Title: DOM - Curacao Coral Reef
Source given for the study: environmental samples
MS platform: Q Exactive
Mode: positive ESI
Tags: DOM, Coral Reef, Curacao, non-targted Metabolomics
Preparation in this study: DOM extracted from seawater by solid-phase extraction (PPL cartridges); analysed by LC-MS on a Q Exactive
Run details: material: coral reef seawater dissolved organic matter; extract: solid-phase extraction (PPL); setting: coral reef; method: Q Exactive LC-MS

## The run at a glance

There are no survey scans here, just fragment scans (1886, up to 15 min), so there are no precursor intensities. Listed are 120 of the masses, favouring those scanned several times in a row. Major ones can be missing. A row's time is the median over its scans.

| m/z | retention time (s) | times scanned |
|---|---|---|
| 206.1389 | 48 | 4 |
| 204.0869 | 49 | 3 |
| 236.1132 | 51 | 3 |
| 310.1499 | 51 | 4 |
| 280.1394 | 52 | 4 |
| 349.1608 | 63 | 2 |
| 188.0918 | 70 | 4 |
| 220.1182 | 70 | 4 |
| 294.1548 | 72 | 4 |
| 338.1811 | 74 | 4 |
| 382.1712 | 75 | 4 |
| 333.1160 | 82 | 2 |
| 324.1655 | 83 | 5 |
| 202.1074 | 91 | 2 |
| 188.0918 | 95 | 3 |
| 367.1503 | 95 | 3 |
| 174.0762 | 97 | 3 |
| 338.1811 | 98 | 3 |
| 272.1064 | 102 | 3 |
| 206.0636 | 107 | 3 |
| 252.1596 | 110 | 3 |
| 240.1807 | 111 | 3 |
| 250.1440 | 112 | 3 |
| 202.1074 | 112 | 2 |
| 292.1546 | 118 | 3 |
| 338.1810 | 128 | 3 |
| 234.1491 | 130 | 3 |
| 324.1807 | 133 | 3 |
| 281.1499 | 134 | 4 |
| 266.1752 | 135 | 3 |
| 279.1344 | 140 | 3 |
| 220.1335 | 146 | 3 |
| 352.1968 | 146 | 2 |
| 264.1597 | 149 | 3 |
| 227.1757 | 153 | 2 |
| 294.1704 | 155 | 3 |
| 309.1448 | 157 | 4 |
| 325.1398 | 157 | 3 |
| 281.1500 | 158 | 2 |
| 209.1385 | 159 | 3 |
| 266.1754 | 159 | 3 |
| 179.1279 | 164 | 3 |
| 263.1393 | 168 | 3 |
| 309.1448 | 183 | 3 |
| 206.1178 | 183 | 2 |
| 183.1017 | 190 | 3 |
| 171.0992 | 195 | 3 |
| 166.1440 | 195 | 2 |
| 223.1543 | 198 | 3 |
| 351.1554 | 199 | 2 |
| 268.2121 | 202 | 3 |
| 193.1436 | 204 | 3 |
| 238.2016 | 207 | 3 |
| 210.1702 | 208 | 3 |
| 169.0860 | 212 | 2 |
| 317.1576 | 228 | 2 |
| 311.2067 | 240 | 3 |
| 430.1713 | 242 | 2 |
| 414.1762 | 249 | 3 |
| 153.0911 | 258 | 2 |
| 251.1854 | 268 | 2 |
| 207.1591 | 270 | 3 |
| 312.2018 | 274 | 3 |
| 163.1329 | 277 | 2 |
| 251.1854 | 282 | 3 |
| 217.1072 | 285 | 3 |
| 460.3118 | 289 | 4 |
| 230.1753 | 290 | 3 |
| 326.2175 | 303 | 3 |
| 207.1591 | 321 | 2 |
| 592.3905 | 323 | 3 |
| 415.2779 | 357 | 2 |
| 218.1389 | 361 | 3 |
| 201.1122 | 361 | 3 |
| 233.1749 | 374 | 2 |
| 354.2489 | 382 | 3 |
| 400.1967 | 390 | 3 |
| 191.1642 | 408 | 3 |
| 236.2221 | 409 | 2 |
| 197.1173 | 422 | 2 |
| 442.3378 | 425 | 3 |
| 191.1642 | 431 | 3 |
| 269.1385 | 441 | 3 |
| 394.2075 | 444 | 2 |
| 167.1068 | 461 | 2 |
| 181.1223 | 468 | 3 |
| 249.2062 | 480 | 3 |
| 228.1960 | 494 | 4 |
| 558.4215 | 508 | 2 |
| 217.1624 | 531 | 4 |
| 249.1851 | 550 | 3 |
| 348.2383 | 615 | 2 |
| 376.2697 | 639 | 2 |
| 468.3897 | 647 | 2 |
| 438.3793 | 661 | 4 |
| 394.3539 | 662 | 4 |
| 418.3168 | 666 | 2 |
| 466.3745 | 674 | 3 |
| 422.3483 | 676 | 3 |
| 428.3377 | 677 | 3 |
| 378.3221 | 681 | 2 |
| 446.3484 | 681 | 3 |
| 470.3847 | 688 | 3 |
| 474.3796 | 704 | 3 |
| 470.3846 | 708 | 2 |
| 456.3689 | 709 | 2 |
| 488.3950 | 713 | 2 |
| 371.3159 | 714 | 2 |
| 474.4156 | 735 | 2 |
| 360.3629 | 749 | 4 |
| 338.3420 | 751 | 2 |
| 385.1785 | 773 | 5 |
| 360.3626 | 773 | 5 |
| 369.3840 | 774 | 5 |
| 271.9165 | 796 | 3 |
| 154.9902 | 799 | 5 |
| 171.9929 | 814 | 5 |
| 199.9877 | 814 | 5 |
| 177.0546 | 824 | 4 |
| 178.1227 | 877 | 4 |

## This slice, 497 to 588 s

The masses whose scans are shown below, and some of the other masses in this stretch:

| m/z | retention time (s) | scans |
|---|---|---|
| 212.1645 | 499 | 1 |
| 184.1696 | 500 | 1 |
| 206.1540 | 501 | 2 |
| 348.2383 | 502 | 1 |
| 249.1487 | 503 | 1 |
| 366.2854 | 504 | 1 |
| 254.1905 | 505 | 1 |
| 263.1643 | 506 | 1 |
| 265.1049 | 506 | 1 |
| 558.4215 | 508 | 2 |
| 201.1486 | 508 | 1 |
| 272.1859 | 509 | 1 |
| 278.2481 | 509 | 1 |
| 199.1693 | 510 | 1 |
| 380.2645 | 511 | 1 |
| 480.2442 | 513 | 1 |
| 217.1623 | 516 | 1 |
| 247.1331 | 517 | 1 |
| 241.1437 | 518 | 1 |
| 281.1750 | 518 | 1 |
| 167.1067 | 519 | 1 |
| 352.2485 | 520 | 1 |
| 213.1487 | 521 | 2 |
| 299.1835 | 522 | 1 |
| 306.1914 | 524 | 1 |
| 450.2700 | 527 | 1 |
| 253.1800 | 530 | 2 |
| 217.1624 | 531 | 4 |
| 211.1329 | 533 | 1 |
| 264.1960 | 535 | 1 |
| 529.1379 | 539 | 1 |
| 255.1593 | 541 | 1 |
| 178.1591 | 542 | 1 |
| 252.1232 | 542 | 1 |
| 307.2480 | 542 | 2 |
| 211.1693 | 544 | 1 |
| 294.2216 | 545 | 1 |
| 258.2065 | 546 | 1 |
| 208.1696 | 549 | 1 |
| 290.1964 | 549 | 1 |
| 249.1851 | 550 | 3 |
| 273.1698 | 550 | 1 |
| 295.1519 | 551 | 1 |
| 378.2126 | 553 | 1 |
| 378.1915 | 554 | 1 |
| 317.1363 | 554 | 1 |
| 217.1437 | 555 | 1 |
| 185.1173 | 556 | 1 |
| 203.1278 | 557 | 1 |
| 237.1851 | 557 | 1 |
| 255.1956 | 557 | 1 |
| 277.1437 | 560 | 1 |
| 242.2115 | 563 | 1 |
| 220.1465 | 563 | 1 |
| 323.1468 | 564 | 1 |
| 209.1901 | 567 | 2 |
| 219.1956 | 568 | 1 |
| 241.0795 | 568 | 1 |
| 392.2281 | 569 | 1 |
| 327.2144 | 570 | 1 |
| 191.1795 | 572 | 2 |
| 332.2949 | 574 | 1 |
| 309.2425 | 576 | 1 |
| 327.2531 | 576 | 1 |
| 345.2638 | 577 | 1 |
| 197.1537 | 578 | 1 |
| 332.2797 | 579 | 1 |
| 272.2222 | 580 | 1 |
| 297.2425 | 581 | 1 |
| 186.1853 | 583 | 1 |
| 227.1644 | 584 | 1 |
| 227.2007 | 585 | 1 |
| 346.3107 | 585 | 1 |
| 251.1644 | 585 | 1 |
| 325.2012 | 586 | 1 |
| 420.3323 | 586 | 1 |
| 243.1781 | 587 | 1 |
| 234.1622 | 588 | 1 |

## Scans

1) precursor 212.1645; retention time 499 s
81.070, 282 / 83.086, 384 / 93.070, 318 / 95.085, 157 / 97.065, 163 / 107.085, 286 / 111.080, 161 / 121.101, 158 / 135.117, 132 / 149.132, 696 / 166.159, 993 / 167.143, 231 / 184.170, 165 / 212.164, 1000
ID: The ion is C12H22NO2+. Estimated probability 1.00.
Peaks:
- 81.070 C6H9+ (loss of C6H13NO2)
- 83.086 C6H11+ (loss of C6H11NO2)
- 93.070 C7H9+ (loss of C5H13NO2)
- 95.085 C7H11+ (loss of C5H11NO2)
- 97.065 C6H9O+ (loss of C6H13NO)
- 107.085 C8H11+ (loss of C4H11NO2)
- 111.080 C7H11O+ (loss of C5H11NO)
- 121.101 C9H13+ (loss of C3H9NO2)
- 135.117 C10H15+ (loss of C2H7NO2)
- 149.132 C11H17+ (loss of CH5NO2)
- 166.159 C11H20N+ (loss of CH2O2)
- 167.143 C11H19O+ (loss of CH3NO)
- 184.170 C11H22NO+ (loss of CO)
- 212.164 C12H22NO2+ precursor

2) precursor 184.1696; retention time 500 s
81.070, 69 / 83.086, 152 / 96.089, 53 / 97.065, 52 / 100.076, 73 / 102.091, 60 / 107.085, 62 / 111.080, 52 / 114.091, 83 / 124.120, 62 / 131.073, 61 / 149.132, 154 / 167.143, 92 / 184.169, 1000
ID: The ion is C11H22NO+. Estimated probability 1.00.
Peaks:
- 81.070 C6H9+ (loss of C5H13NO)
- 83.086 C6H11+ (loss of C5H11NO)
- 97.065 C6H9O+ (loss of C5H13N)
- 100.076 C5H10NO+ (loss of C6H12)
- 102.091 C5H12NO+ (loss of C6H10)
- 107.085 C8H11+
- 111.080 C7H11O+ (loss of C4H11N)
- 114.091 C6H12NO+ (loss of C5H10)
- 149.132 C11H17+ (loss of H2O + NH3)
- 167.143 C11H19O+ (loss of NH3)
- 184.169 C11H22NO+ precursor

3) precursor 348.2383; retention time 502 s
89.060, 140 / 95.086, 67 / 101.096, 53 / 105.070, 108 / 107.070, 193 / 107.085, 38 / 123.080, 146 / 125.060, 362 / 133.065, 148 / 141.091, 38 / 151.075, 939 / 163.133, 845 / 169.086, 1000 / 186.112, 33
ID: The ion is C17H34NO6+. Estimated probability 0.99.
Peaks:
- 89.060 C4H9O2+
- 95.086 C7H11+
- 101.096 C6H13O+
- 105.070 C8H9+
- 107.070 C4H11O3+
- 123.080 C8H11O+
- 125.060 C7H9O2+
- 133.065 C9H9O+
- 151.075 C9H11O2+
- 163.133 C8H19O3+ (loss of C9H15NO3)
- 169.086 C9H13O3+

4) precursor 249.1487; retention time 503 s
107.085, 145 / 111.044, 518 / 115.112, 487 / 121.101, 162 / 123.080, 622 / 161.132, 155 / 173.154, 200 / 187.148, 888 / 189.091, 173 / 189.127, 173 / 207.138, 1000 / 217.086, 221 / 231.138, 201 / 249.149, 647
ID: The ion is C15H21O3+. Estimated probability 1.00.
Peaks:
- 107.085 C8H11+ (loss of C7H10O3)
- 111.044 C6H7O2+ (loss of C9H14O)
- 115.112 C7H15O+ (loss of C8H6O2)
- 121.101 C9H13+ (loss of C6H8O3)
- 123.080 C8H11O+ (loss of C7H10O2)
- 161.132 C12H17+ (loss of C3H4O3)
- 187.148 C14H19+ (loss of CH2O3)
- 189.091 C12H13O2+ (loss of C3H8O)
- 189.127 C13H17O+ (loss of C2H4O2)
- 207.138 C13H19O2+ (loss of C2H2O)
- 231.138 C15H19O2+ (loss of H2O)
- 249.149 C15H21O3+ precursor

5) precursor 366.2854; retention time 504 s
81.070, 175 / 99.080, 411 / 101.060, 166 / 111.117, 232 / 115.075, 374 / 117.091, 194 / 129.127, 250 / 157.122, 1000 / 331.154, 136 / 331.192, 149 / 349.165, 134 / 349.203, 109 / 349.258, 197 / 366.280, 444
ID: C18H40NO6+; most likely C18H36O6 as [M+NH4]+. No structure assigned. Estimated probability 0.94.
Peaks:
- 81.070 C6H9+
- 99.080 C6H11O+
- 101.060 C5H9O2+
- 111.117 C8H15+
- 115.075 C6H11O2+
- 117.091 C6H13O2+
- 129.127 C8H17O+
- 157.122 C9H17O2+
- 349.258 C18H37O6+ (loss of NH3)

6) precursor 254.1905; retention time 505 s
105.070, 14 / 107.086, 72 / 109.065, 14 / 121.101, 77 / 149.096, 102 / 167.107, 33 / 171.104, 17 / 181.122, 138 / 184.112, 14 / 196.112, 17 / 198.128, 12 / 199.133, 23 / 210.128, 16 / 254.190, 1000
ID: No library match. Formula: undetermined. Low-mass fragments fit 121.101 C9H13+, 107.086 C8H11+, 105.070 C8H9+.

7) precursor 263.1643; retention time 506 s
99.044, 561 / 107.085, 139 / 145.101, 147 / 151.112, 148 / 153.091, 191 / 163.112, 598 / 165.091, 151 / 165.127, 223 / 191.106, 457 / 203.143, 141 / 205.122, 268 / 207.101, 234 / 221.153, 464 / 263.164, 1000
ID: The ion is C16H23O3+. Estimated probability 1.00.
Peaks:
- 99.044 C5H7O2+ (loss of C11H16O)
- 107.085 C8H11+ (loss of C8H12O3)
- 145.101 C11H13+ (loss of C5H10O3)
- 151.112 C10H15O+ (loss of C6H8O2)
- 153.091 C9H13O2+ (loss of C7H10O)
- 163.112 C11H15O+ (loss of C5H8O2)
- 165.091 C10H13O2+ (loss of C6H10O)
- 165.127 C11H17O+ (loss of C5H6O2)
- 191.106 C12H15O2+ (loss of C4H8O)
- 203.143 C14H19O+ (loss of C2H4O2)
- 205.122 C13H17O2+ (loss of C3H6O)
- 207.101 C12H15O3+ (loss of C4H8)
- 221.153 C14H21O2+ (loss of C2H2O)
- 263.164 C16H23O3+ precursor

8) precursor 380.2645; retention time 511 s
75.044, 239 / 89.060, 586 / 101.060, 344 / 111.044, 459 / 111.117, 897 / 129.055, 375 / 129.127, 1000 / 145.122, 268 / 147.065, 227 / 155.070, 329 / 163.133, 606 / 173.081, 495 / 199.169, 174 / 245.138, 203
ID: Tentatively 6-[2-[2-(2-hexoxyethoxy)ethoxy]ethoxy]-6-oxohexanoic acid, CCCCCCOCCOCCOCCOC(=O)CCCCC(=O)O or a related isomer (C18H34O7, [M+NH4]+). Estimated probability 0.51.
Peaks:
- 75.044 C3H7O2+
- 89.060 C4H9O2+
- 101.060 C5H9O2+
- 111.044 C6H7O2+
- 111.117 C8H15+
- 129.055 C6H9O3+
- 129.127 C8H17O+
- 145.122 C8H17O2+
- 147.065 C6H11O4+
- 155.070 C8H11O3+
- 163.133 C8H19O3+
- 173.081 C8H13O4+
- 199.169 C12H23O2+ (loss of C6H15NO5)

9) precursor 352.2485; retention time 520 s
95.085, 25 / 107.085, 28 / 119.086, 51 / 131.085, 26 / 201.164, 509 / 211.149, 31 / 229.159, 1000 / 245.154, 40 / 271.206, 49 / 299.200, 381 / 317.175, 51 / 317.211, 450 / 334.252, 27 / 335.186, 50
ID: C20H34NO4+; most likely C20H30O4 as [M+NH4]+. No structure assigned. Estimated probability 0.97.
Peaks:
- 119.086 C9H11+
- 201.164 C15H21+ (loss of C5H13NO4)
- 271.206 C19H27O+
- 299.200 C20H27O2+ (loss of 2 H2O + NH3)
- 317.211 C20H29O3+ (loss of H2O + NH3)

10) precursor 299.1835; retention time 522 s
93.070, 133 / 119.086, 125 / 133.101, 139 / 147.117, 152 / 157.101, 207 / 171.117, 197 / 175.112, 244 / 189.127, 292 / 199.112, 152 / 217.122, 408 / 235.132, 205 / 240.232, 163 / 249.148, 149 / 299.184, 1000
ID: C14H28NaO5+; most likely C14H28O5 as [M+Na]+. No structure assigned. This ion alone may not settle the call. Estimated probability 0.87.
Peaks:
- 93.070 C7H9+
- 119.086 C9H11+
- 133.101 C10H13+
- 147.117 C11H15+
- 157.101 C12H13+
- 171.117 C13H15+
- 175.112 C12H15O+
- 189.127 C13H17O+
- 299.184 C14H28NaO5+ precursor

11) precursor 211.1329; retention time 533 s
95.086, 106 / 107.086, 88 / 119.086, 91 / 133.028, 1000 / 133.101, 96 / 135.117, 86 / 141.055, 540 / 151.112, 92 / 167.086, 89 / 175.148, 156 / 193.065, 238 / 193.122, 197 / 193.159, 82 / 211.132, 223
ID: C12H19O3+; most likely C12H18O3 as [M+H]+. No structure assigned.

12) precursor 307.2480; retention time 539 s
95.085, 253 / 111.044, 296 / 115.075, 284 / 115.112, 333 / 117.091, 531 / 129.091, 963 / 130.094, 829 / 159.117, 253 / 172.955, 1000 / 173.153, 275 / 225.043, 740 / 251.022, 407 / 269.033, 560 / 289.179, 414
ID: Best ion formula, uncertain: C16H35O5+.

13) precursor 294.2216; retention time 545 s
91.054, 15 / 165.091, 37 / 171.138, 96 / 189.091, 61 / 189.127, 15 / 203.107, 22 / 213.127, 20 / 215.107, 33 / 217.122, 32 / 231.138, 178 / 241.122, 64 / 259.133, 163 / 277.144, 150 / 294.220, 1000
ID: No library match. Formula: undetermined. Low-mass fragments fit 91.054 C7H7+.

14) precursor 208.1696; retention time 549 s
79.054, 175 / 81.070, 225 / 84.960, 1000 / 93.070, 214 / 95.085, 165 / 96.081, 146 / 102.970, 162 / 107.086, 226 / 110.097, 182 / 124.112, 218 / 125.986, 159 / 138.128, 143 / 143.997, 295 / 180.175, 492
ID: Best ion formula, uncertain: C13H22NO+. Estimated probability 0.58.
Peaks:
- 79.054 C6H7+ (loss of C7H15NO)
- 81.070 C6H9+ (loss of C7H13NO)
- 93.070 C7H9+ (loss of C6H13NO)
- 95.085 C7H11+ (loss of C6H11NO)
- 96.081 C6H10N+ (loss of C7H12O)
- 107.086 C8H11+ (loss of C5H11NO)
- 110.097 C7H12N+ (loss of C6H10O)
- 124.112 C8H14N+ (loss of C5H8O)
- 138.128 C9H16N+ (loss of C4H6O)
- 180.175 C12H22N+ (loss of CO)

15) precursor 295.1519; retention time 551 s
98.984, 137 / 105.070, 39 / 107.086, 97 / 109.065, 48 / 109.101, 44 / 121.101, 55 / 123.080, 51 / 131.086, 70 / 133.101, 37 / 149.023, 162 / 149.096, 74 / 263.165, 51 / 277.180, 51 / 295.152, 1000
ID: C14H24NaO5+; most likely C14H24O5 as [M+Na]+. No structure assigned. This ion alone may not settle the call. Estimated probability 0.93.
Peaks:
- 105.070 C8H9+
- 107.086 C8H11+ (loss of C6H13NaO5)
- 109.065 C7H9O+ (loss of C7H15NaO4)
- 109.101 C8H13+ (loss of C6H11NaO5)
- 121.101 C9H13+ (loss of C5H11NaO5)
- 123.080 C8H11O+ (loss of C6H13NaO4)
- 131.086 C10H11+
- 133.101 C10H13+
- 149.096 C10H13O+
- 295.152 C14H24NaO5+ precursor

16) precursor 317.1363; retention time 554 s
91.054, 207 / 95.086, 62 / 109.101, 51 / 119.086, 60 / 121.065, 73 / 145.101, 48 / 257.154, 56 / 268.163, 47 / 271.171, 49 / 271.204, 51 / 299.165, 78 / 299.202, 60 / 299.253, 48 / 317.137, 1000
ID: Best ion formula, uncertain: C16H22NaO5+. Estimated probability 0.56.
Peaks:
- 91.054 C7H7+
- 95.086 C7H11+
- 109.101 C8H13+
- 119.086 C9H11+ (loss of C7H11NaO5)
- 121.065 C8H9O+ (loss of C8H13NaO4)
- 145.101 C11H13+ (loss of C5H9NaO5)
- 317.137 C16H22NaO5+ precursor

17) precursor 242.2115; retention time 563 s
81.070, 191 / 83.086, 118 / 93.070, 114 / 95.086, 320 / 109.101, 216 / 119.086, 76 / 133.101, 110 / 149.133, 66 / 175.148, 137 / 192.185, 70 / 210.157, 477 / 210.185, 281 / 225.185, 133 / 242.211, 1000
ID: The ion is C14H28NO2+. Estimated probability 1.00.
Peaks:
- 81.070 C6H9+ (loss of C8H19NO2)
- 83.086 C6H11+ (loss of C8H17NO2)
- 93.070 C7H9+
- 95.086 C7H11+ (loss of C7H17NO2)
- 109.101 C8H13+ (loss of C6H15NO2)
- 119.086 C9H11+
- 133.101 C10H13+
- 149.133 C11H17+
- 175.148 C13H19+
- 210.185 C13H24NO+ (loss of CH4O)
- 225.185 C14H25O2+ (loss of NH3)
- 242.211 C14H28NO2+ precursor

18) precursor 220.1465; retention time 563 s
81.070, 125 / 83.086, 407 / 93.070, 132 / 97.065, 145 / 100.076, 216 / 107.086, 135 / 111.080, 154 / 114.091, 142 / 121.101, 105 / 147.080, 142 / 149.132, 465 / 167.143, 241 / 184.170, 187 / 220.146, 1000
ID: Best ion formula, uncertain: C11H23ClNO+. Estimated probability 0.78.
Peaks:
- 81.070 C6H9+
- 83.086 C6H11+ (loss of C5H12ClNO)
- 93.070 C7H9+
- 97.065 C6H9O+
- 100.076 C5H10NO+ (loss of C6H13Cl)
- 107.086 C8H11+
- 111.080 C7H11O+
- 114.091 C6H12NO+ (loss of C5H11Cl)
- 184.170 C11H22NO+ (loss of HCl)
- 220.146 C11H23ClNO+ precursor

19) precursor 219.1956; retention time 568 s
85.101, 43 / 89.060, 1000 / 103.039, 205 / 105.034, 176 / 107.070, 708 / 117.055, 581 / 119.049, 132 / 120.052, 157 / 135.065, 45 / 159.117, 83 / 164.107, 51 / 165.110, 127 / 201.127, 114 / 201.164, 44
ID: C12H27O3+; most likely C12H26O3 as [M+H]+. No structure assigned. Estimated probability 0.92.
Peaks:
- 85.101 C6H13+ (loss of C6H14O3)
- 107.070 C4H11O3+ (loss of C8H16)

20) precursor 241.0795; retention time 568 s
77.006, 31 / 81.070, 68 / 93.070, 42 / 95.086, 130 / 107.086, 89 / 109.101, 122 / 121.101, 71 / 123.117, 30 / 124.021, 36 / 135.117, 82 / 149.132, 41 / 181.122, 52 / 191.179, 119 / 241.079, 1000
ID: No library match. Formula: undetermined.

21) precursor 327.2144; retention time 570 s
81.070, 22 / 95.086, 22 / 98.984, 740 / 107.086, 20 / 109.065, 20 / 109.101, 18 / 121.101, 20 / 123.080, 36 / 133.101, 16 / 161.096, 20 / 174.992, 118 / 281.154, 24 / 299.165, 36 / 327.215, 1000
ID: C16H32NaO5+; most likely C16H32O5 as [M+Na]+. No structure assigned. This ion alone may not settle the call. Estimated probability 0.76.
Peaks:
- 123.080 C8H11O+
- 327.215 C16H32NaO5+ precursor

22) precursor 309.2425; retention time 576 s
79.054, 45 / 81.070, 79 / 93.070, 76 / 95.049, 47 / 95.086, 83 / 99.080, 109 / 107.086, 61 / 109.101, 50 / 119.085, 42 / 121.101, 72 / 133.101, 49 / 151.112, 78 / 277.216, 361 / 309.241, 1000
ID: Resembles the [M+H]+ spectrum of FA 18:3;O (m/z 295.2268); the precursor differs by +CH2. (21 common, 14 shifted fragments) Likely C19H32O3, observed as [M+H]+. The formula is firmer than the structure.
Peaks:
- 79.054 C6H7+
- 81.070 C6H9+
- 93.070 C7H9+
- 95.049 C6H7O+
- 95.086 C7H11+
- 99.080 C6H11O+
- 107.086 C8H11+
- 109.101 C8H13+
- 119.085 C9H11+ (loss of C10H22O3)
- 121.101 C9H13+ (loss of C10H20O3)
- 133.101 C10H13+ (loss of C9H20O3)
- 151.112 C10H15O+ (loss of C9H18O2)
- 277.216 C18H29O2+ (loss of CH4O)
- 309.241 C19H33O3+ precursor

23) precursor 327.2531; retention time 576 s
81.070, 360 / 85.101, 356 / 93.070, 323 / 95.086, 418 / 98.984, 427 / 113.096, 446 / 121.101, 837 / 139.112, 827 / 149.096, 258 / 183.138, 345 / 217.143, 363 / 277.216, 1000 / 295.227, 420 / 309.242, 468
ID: The ion is C19H35O4+. Estimated probability 1.00. Likely class: Fatty Acyls.
Peaks:
- 81.070 C6H9+
- 85.101 C6H13+
- 93.070 C7H9+
- 95.086 C7H11+
- 113.096 C7H13O+
- 121.101 C9H13+
- 139.112 C9H15O+ (loss of C10H20O3)
- 149.096 C10H13O+
- 183.138 C11H19O2+ (loss of C8H16O2)
- 217.143 C11H21O4+ (loss of C8H14)
- 277.216 C18H29O2+
- 295.227 C18H31O3+ (loss of CH4O)
- 309.242 C19H33O3+ (loss of H2O)

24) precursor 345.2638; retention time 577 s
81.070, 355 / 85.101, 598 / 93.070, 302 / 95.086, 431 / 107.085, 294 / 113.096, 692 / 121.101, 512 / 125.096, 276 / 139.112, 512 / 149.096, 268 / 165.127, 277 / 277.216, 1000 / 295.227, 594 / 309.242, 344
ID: Tentatively the lipid FA 18:1;O3 methyl ester (C19H36O5, [M+H]+). Estimated probability 0.54.
Peaks:
- 81.070 C6H9+
- 85.101 C6H13+
- 93.070 C7H9+
- 95.086 C7H11+
- 107.085 C8H11+
- 113.096 C7H13O+
- 121.101 C9H13+
- 125.096 C8H13O+
- 139.112 C9H15O+
- 149.096 C10H13O+
- 165.127 C11H17O+
- 277.216 C18H29O2+
- 295.227 C18H31O3+
- 309.242 C19H33O3+ (loss of 2 H2O)

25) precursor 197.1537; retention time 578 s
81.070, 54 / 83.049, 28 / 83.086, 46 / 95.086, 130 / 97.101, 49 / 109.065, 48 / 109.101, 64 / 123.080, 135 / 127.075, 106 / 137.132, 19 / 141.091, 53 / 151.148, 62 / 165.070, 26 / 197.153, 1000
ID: The ion is C12H21O2+. Estimated probability 1.00.
Peaks:
- 81.070 C6H9+ (loss of C6H12O2)
- 83.049 C5H7O+ (loss of C7H14O)
- 83.086 C6H11+ (loss of C6H10O2)
- 95.086 C7H11+ (loss of C5H10O2)
- 97.101 C7H13+ (loss of C5H8O2)
- 109.065 C7H9O+ (loss of C5H12O)
- 109.101 C8H13+ (loss of C4H8O2)
- 123.080 C8H11O+ (loss of C4H10O)
- 127.075 C7H11O2+ (loss of C5H10)
- 137.132 C10H17+ (loss of C2H4O2)
- 141.091 C8H13O2+ (loss of C4H8)
- 151.148 C11H19+ (loss of CH2O2)
- 197.153 C12H21O2+ precursor

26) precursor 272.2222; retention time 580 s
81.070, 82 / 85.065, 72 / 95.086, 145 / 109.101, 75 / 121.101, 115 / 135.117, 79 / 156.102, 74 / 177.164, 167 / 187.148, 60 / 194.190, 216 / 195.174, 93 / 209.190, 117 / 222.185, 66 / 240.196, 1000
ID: The ion is C15H30NO3+. Estimated probability 1.00.
Peaks:
- 81.070 C6H9+ (loss of C9H21NO3)
- 85.065 C5H9O+ (loss of C10H21NO2)
- 95.086 C7H11+ (loss of C8H19NO3)
- 109.101 C8H13+ (loss of C7H17NO3)
- 121.101 C9H13+
- 135.117 C10H15+
- 156.102 C8H14NO2+ (loss of C7H16O)
- 177.164 C13H21+
- 187.148 C14H19+
- 194.190 C13H24N+ (loss of C2H6O3)
- 195.174 C13H23O+ (loss of C2H7NO2)
- 209.190 C14H25O+ (loss of CH5NO2)
- 222.185 C14H24NO+
- 240.196 C14H26NO2+ (loss of CH4O)

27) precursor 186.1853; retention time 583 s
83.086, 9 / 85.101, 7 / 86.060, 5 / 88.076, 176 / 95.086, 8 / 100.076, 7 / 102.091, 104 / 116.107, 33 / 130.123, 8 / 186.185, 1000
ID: The ion is C11H24NO+. Estimated probability 1.00.
Peaks:
- 83.086 C6H11+ (loss of C5H13NO)
- 85.101 C6H13+ (loss of C5H11NO)
- 88.076 C4H10NO+ (loss of C7H14)
- 95.086 C7H11+
- 102.091 C5H12NO+ (loss of C6H12)
- 116.107 C6H14NO+ (loss of C5H10)
- 130.123 C7H16NO+ (loss of C4H8)
- 186.185 C11H24NO+ precursor

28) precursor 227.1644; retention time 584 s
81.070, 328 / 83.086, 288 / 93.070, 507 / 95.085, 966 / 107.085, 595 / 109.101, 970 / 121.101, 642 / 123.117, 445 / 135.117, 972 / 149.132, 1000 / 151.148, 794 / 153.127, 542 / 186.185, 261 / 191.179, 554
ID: Tentatively Methyl dihydrojasmonate, CCCCCC1C(=O)CCC1CC(=O)OC or a related isomer (C13H22O3, [M+H]+). Estimated probability 0.50.
Peaks:
- 81.070 C6H9+ (loss of C7H14O3)
- 83.086 C6H11+ (loss of C7H12O3)
- 93.070 C7H9+ (loss of C6H14O3)
- 95.085 C7H11+ (loss of C6H12O3)
- 107.085 C8H11+ (loss of C5H12O3)
- 109.101 C8H13+ (loss of C5H10O3)
- 121.101 C9H13+ (loss of C4H10O3)
- 123.117 C9H15+ (loss of C4H8O3)
- 135.117 C10H15+ (loss of C3H8O3)
- 149.132 C11H17+ (loss of C2H6O3)
- 151.148 C11H19+ (loss of C2H4O3)
- 153.127 C10H17O+ (loss of C3H6O2)
Structure candidates for C13H22O3 [M+H]+, most likely first:
- Methyl dihydrojasmonate, CCCCCC1C(=O)CCC1CC(=O)OC (0.44)
- none of these (0.56)

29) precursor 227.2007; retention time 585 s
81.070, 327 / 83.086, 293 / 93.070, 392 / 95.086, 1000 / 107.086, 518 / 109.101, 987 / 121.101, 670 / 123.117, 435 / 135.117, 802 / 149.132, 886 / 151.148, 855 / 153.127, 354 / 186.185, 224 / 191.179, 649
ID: The ion is C14H27O2+. Estimated probability 1.00.
Peaks:
- 81.070 C6H9+ (loss of C8H18O2)
- 83.086 C6H11+ (loss of C8H16O2)
- 93.070 C7H9+
- 95.086 C7H11+ (loss of C7H16O2)
- 107.086 C8H11+
- 109.101 C8H13+ (loss of C6H14O2)
- 121.101 C9H13+
- 123.117 C9H15+ (loss of C5H12O2)
- 149.132 C11H17+
- 151.148 C11H19+ (loss of C3H8O2)
- 153.127 C10H17O+ (loss of C4H10O)
- 191.179 C14H23+ (loss of 2 H2O)

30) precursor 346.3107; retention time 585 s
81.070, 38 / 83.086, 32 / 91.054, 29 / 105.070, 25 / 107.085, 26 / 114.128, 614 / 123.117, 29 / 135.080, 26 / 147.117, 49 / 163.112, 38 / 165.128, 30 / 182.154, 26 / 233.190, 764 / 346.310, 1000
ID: C23H40NO+; most likely C23H39NO as [M+H]+. No structure assigned. Estimated probability 0.72.
Peaks:
- 81.070 C6H9+
- 83.086 C6H11+
- 114.128 C7H16N+
- 147.117 C11H15+ (loss of C12H25NO)
- 163.112 C11H15O+ (loss of C12H25N)
- 233.190 C16H25O+ (loss of C7H15N)
- 346.310 C23H40NO+ precursor

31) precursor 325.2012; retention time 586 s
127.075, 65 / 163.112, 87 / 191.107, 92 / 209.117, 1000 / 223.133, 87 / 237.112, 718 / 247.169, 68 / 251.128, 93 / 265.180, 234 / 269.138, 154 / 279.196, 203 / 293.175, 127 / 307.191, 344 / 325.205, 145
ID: The ion is C18H29O5+. Estimated probability 0.97.
Peaks:
- 127.075 C7H11O2+ (loss of C11H18O3)
- 163.112 C11H15O+ (loss of C7H14O4)
- 191.107 C12H15O2+ (loss of C6H14O3)
- 209.117 C12H17O3+ (loss of C6H12O2)
- 223.133 C13H19O3+ (loss of C5H10O2)
- 237.112 C13H17O4+ (loss of C5H12O)
- 247.169 C16H23O2+ (loss of C2H6O3)
- 251.128 C14H19O4+ (loss of C4H10O)
- 265.180 C16H25O3+ (loss of C2H4O2)
- 269.138 C14H21O5+ (loss of C4H8)
- 279.196 C17H27O3+ (loss of CH2O2)
- 293.175 C17H25O4+ (loss of CH4O)
- 307.191 C18H27O4+ (loss of H2O)
- 325.205 C18H29O5+ precursor

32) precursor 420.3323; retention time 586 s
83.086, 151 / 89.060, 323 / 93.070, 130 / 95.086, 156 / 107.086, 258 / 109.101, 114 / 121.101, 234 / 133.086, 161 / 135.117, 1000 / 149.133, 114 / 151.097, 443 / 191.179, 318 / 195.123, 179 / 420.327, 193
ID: C22H46NO6+; most likely C22H42O6 as [M+NH4]+. No structure assigned. Estimated probability 0.89.
Peaks:
- 83.086 C6H11+
- 93.070 C7H9+
- 95.086 C7H11+
- 107.086 C8H11+
- 109.101 C8H13+
- 121.101 C9H13+
- 135.117 C10H15+
- 149.133 C11H17+
- 151.097 C6H15O4+
- 191.179 C14H23+
- 195.123 C8H19O5+

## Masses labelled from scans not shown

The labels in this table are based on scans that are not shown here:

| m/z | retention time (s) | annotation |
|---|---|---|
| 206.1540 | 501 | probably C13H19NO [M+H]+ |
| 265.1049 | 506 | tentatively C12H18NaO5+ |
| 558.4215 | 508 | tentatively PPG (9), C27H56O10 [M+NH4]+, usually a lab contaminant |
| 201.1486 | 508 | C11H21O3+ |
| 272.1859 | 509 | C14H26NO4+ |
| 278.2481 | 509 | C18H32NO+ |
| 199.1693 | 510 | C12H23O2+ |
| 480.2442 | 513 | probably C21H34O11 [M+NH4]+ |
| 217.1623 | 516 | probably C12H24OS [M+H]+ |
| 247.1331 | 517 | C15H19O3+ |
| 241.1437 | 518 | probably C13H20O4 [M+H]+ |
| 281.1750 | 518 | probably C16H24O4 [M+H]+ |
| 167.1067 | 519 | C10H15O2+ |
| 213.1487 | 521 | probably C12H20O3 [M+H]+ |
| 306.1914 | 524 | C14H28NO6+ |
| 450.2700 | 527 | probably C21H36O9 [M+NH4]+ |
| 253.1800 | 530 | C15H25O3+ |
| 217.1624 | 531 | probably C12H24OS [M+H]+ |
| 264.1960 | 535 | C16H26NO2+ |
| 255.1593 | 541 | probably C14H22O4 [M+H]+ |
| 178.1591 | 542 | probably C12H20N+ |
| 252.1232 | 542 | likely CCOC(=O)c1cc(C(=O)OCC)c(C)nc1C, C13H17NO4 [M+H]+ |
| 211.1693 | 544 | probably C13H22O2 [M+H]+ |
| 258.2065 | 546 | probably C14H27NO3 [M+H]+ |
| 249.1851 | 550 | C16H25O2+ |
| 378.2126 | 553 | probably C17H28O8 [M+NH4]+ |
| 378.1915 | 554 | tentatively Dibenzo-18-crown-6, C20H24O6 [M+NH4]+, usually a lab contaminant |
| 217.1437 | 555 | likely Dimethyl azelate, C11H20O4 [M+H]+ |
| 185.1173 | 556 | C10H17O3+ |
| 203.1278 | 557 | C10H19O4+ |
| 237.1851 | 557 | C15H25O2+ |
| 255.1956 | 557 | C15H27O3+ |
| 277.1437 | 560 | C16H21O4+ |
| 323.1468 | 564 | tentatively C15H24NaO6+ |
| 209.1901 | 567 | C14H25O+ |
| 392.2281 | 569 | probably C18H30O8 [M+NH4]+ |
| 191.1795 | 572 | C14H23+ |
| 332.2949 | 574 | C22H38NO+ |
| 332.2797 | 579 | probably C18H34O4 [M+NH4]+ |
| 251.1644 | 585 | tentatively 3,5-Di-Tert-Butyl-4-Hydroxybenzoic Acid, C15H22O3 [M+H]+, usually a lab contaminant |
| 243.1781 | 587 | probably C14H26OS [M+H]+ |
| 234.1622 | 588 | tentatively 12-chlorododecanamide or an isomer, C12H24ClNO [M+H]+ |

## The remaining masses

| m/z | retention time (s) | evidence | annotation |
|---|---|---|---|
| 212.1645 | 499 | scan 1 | C12H22NO2+ |
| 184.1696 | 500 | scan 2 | C11H22NO+ |
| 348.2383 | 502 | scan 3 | C17H34NO6+ |
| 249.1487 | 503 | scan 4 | C15H21O3+ |
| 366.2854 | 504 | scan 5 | probably C18H36O6 [M+NH4]+ |
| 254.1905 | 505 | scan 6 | unknown |
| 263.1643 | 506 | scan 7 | C16H23O3+ |
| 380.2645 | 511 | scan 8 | tentatively 6-[2-[2-(2-hexoxyethoxy)ethoxy]ethoxy]-6-oxohexanoic acid or an isomer, C18H34O7 [M+NH4]+, usually a lab contaminant |
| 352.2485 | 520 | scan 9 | probably C20H30O4 [M+NH4]+ |
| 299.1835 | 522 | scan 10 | probably C14H28O5 [M+Na]+ |
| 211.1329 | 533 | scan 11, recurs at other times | probably C12H18O3 [M+H]+ (perhaps background, or a peak's tail) |
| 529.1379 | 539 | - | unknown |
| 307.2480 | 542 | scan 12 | tentatively C16H35O5+ |
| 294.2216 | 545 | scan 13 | unknown |
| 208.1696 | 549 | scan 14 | tentatively C13H22NO+ |
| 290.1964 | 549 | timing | probably [M+NH4]+ of the molecule that gives 295.1519 (C14H24O5) |
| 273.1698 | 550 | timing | probably [M+H]+ of the molecule that gives 295.1519 (C14H24O5) |
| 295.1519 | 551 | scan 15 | probably C14H24O5 [M+Na]+ |
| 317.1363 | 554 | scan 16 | tentatively C16H22NaO5+ |
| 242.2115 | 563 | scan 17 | C14H28NO2+ |
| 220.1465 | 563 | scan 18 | tentatively C11H23ClNO+ |
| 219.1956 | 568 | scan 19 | probably C12H26O3 [M+H]+ |
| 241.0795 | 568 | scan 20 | unknown |
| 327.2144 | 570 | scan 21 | probably C16H32O5 [M+Na]+ |
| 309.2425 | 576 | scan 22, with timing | probably [M+H-2H2O]+ of the molecule that gives 345.2638 (tentatively FA 18:1;O3 methyl ester) |
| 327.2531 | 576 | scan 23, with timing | probably [M+H-H2O]+ of the molecule that gives 345.2638 (tentatively FA 18:1;O3 methyl ester) |
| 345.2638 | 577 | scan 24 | tentatively FA 18:1;O3 methyl ester, C19H36O5 [M+H]+ |
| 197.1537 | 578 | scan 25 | C12H21O2+ |
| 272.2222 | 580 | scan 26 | C15H30NO3+ |
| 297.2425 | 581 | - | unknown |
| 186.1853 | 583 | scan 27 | C11H24NO+ |
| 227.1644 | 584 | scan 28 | tentatively Methyl dihydrojasmonate or an isomer, C13H22O3 [M+H]+ |
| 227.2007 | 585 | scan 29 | C14H27O2+ |
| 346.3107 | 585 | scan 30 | probably C23H39NO [M+H]+ |
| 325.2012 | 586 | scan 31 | C18H29O5+ |
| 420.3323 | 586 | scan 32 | probably C22H42O6 [M+NH4]+ |

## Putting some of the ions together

- At 551 s, 3 masses probably come from one molecule, C14H24O5: 295.1519 [M+Na]+, 273.1698 [M+H]+ and 290.1964 [M+NH4]+.
- At 577 s, 3 masses probably come from one molecule, tentatively FA 18:1;O3 methyl ester (C19H36O5): 345.2638 [M+H]+, 327.2531 [M+H-H2O]+ and 309.2425 [M+H-2H2O]+.